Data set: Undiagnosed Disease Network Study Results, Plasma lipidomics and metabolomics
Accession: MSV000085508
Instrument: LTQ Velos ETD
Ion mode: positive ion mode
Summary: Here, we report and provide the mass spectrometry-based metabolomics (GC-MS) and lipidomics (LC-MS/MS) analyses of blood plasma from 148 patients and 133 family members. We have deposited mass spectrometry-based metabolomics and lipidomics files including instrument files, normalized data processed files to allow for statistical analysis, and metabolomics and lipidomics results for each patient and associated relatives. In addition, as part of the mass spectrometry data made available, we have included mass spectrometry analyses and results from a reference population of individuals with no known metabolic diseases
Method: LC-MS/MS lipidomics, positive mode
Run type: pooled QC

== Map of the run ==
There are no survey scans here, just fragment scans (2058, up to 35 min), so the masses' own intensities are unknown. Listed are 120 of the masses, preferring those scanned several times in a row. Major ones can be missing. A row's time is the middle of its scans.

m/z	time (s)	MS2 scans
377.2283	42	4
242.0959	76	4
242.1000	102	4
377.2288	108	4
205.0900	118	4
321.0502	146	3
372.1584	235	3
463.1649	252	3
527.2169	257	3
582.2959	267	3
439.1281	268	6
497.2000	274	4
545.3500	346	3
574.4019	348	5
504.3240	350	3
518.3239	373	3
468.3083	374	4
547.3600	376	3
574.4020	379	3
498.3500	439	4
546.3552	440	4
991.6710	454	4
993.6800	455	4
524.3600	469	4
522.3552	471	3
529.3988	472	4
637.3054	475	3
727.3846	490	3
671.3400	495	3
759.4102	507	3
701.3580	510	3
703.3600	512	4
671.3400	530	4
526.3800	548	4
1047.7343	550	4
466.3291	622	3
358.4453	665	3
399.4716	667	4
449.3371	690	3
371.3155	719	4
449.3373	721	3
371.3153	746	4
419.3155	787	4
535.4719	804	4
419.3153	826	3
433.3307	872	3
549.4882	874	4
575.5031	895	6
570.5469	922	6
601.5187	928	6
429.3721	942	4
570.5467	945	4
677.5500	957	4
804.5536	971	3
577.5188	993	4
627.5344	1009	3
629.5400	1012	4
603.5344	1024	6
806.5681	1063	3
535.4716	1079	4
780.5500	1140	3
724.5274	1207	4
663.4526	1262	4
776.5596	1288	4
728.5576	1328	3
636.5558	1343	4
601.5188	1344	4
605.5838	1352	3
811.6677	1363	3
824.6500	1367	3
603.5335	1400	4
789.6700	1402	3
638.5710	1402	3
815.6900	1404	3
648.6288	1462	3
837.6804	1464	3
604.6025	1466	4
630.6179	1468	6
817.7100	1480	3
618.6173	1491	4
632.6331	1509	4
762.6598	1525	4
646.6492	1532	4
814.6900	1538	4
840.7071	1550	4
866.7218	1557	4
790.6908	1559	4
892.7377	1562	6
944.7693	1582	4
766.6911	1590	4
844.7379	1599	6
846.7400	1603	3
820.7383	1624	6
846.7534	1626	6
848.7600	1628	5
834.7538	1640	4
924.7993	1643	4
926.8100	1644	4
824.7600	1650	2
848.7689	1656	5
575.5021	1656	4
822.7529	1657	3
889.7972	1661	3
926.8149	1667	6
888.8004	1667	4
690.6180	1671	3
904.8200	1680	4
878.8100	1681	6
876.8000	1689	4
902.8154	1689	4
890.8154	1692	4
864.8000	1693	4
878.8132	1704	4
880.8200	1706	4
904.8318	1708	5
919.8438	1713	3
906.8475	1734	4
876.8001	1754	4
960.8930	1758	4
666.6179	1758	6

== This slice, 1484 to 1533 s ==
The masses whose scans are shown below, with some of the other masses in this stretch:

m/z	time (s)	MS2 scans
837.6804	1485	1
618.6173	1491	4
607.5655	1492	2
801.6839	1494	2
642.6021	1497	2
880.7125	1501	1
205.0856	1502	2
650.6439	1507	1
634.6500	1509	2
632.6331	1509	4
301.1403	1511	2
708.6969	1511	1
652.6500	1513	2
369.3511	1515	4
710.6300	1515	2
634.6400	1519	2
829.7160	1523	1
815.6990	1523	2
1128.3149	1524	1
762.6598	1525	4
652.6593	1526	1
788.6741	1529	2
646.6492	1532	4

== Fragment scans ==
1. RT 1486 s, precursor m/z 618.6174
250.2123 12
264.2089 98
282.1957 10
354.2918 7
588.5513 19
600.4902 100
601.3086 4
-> Composition C41H80NO2+; not identified further. A better scan would help confirm this. Some main peaks are unassigned, so the spectrum may be mixed.

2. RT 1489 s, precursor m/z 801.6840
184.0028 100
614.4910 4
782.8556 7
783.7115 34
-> Best ion formula, uncertain: C46H94N2O6P+. A better scan would help confirm this.

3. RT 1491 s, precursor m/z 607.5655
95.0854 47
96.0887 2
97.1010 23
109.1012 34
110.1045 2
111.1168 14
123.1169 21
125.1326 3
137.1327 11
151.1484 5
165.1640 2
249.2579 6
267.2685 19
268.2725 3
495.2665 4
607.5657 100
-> Composition C39H75O4+; not identified further. Confidence 1.00.
Assigned peaks: 607.5657: precursor; 267.2685: C18H35O+; 249.2579: C18H33+; 165.1640: C12H21+; 151.1484: C11H19+; 137.1327: C10H17+; 125.1326: C9H17+; 123.1169: C9H15+; 111.1168: C8H15+; 109.1012: C8H13+; 97.1010: C7H13+; 95.0854: C7H11+

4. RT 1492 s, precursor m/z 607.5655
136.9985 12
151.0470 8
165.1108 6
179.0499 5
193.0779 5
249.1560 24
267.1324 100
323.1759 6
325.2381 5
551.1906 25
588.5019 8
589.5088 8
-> Composition C39H75O4+; not identified further. A better scan would help confirm this.

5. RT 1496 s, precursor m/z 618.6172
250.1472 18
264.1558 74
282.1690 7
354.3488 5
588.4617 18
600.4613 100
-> Composition C41H80NO2+; not identified further. A better scan would help confirm this. Some main peaks are unassigned, so the spectrum may be mixed.

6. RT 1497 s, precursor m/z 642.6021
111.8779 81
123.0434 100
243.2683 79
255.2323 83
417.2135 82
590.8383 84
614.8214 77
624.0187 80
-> Likely formula C39H76O5 ([M+NH4]+, ion C39H80NO5+).

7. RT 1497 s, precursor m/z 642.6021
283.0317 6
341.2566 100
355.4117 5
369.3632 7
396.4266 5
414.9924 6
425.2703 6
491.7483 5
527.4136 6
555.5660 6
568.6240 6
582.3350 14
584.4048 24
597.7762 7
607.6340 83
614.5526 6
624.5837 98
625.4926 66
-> Best ion formula, uncertain: C39H80NO5+.

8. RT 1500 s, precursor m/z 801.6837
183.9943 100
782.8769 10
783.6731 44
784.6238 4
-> Best ion formula, uncertain: C46H94N2O6P+.

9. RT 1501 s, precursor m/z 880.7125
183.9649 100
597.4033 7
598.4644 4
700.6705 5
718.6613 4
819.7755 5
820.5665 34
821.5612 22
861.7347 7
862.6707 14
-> Tentatively the lipid PC O-44:4 (C52H98NO7P, [M+H]+). A better scan would help confirm this. Confidence 0.63.
Assigned peaks: 700.6705: C43H91NO3P+; 183.9649: C2H3NO7P+

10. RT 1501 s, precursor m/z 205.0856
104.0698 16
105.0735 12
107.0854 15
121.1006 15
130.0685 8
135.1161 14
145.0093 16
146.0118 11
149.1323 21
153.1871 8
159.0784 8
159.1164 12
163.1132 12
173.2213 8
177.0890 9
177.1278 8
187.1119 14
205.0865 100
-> Best ion formula, uncertain: C12H13O3+. A better scan would help confirm this.

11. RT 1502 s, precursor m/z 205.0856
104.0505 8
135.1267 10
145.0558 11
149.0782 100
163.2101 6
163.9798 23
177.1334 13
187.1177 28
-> Best ion formula, uncertain: C12H13O3+. A better scan would help confirm this. Some main peaks are unassigned, so the spectrum may be mixed.

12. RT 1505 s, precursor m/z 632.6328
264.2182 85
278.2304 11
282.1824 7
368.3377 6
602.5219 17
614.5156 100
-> Composition C42H82NO2+; not identified further. A better scan would help confirm this. Some main peaks are unassigned, so the spectrum may be mixed.

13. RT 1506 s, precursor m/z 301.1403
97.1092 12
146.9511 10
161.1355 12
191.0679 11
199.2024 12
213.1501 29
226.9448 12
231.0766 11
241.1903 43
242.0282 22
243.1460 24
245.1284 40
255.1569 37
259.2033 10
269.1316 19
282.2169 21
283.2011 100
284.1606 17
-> Composition C16H22NaO4+; not identified further. Another ion of the same compound would help confirm this. Some main peaks are unassigned, so the spectrum may be mixed.

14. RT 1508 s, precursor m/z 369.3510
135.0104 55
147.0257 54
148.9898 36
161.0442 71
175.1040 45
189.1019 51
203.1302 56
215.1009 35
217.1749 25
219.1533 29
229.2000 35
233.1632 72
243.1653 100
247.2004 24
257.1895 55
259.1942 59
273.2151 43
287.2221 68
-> Composition C27H45+; not identified further. A better scan would help confirm this. Some main peaks are unassigned, so the spectrum may be mixed.

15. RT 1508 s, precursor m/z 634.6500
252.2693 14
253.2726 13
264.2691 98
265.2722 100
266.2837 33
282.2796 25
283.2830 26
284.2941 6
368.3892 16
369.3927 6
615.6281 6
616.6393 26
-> Best ion formula, uncertain: C42H84NO2+. Confidence 0.59.
Assigned peaks: 616.6393: C42H82NO+; 368.3892: C24H50NO+; 284.2941: C18H38NO+; 282.2796: C18H36NO+; 266.2837: C18H36N+; 264.2691: C18H34N+; 252.2693: C17H34N+

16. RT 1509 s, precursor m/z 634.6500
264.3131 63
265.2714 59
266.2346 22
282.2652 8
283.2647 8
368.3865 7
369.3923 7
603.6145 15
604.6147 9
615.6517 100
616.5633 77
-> Composition C42H84NO2+; not identified further. A better scan would help confirm this. Some main peaks are unassigned, so the spectrum may be mixed.

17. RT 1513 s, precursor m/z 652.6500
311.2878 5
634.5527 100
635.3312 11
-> Best ion formula, uncertain: C42H84NO3+. What was isolated is the M+2 isotope of that ion.

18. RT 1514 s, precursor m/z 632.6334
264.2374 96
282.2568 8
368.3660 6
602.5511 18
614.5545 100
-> Composition C42H82NO2+; not identified further. A better scan would help confirm this. Some main peaks are unassigned, so the spectrum may be mixed.

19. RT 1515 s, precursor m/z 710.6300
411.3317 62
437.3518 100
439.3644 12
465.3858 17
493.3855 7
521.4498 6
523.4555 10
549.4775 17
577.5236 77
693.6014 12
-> Composition C43H84NO6+; not identified further. A better scan would help confirm this.

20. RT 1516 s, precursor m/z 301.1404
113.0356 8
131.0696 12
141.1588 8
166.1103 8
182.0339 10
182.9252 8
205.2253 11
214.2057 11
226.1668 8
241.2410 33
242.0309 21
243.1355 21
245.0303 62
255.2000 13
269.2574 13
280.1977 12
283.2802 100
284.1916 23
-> Composition C16H22NaO4+; not identified further. Another ion of the same compound would help confirm this. Some main peaks are unassigned, so the spectrum may be mixed.

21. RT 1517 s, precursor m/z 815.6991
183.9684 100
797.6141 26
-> Best ion formula, uncertain: C47H96N2O6P+. A better scan would help confirm this.

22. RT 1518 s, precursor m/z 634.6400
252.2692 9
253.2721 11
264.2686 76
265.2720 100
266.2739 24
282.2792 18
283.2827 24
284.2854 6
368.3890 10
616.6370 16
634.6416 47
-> Best ion formula, uncertain: C42H82NO2+. What was isolated is the M+2 isotope of that ion.

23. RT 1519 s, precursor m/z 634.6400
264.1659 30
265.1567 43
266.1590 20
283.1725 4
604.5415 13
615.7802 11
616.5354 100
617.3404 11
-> Best ion formula, uncertain: C42H82NO2+. What was isolated is the M+2 isotope of that ion.

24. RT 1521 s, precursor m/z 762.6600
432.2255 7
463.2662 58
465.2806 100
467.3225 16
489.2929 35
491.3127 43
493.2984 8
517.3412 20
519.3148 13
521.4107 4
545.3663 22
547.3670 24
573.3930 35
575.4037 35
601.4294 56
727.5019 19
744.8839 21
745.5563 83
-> Composition C47H88NO6+; not identified further. A better scan would help confirm this. Some main peaks are unassigned, so the spectrum may be mixed.

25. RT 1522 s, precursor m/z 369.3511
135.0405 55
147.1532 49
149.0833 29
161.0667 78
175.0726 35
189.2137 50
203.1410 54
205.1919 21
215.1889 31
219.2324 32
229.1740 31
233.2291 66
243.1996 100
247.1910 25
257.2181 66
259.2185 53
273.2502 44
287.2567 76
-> Best ion formula, uncertain: C27H45+. A better scan would help confirm this. Some main peaks are unassigned, so the spectrum may be mixed.

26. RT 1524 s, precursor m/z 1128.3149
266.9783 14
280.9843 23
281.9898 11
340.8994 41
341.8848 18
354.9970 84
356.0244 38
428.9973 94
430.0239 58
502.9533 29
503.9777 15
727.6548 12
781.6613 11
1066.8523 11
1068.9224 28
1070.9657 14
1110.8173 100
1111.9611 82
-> Likely siloxane background ion. A better scan would help confirm this. Confidence 0.93.

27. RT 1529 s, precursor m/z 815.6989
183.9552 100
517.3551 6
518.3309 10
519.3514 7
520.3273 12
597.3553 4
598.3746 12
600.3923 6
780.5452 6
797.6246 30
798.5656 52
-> Best ion formula, uncertain: C47H96N2O6P+.

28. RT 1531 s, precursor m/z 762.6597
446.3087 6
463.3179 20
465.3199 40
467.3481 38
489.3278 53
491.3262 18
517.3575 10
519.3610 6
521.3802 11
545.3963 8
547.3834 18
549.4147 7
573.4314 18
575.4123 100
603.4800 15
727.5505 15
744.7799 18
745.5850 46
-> Best ion formula, uncertain: C47H88NO6+. A better scan would help confirm this. Some main peaks are unassigned, so the spectrum may be mixed.

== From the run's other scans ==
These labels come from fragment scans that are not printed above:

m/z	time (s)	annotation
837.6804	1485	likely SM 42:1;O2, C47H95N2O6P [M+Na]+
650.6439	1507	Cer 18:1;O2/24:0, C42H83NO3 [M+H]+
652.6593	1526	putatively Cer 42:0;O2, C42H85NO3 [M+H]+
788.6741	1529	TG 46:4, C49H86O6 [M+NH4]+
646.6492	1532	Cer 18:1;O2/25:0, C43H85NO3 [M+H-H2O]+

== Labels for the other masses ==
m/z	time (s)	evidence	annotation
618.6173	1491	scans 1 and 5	probably C41H80NO2+ (the spectrum may be mixed)
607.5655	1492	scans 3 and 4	C39H75O4+
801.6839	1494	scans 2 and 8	tentatively C46H94N2O6P+
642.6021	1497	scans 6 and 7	probably C39H76O5 [M+NH4]+
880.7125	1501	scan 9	tentatively PC O-44:4, C52H98NO7P [M+H]+
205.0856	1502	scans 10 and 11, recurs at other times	tentatively C12H13O3+ (perhaps background, or a peak's tail)
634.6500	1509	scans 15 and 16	tentatively C42H84NO2+
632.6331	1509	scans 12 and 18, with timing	probably [M+H-H2O]+ of the molecule that gives 650.6439 (Cer 18:1;O2/24:0)
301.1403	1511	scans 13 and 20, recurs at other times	probably C16H22NaO4+ (the spectrum may be mixed) (perhaps background, or a peak's tail)
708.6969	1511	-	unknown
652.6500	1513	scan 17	perhaps an isotope peak of C42H84NO3+
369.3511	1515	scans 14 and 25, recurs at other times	probably C27H45+ (the spectrum may be mixed) (perhaps background, or a peak's tail)
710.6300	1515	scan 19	probably C43H84NO6+
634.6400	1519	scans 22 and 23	perhaps an isotope peak of C42H82NO2+
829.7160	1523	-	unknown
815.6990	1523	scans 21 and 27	tentatively C47H96N2O6P+
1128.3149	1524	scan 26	probably a siloxane background ion
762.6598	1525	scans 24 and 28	probably C47H88NO6+ (the spectrum may be mixed)

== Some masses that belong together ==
- At 1507 s, 2 masses probably come from one molecule, Cer 18:1;O2/24:0 (C42H83NO3): 650.6439 [M+H]+ and 632.6331 [M+H-H2O]+.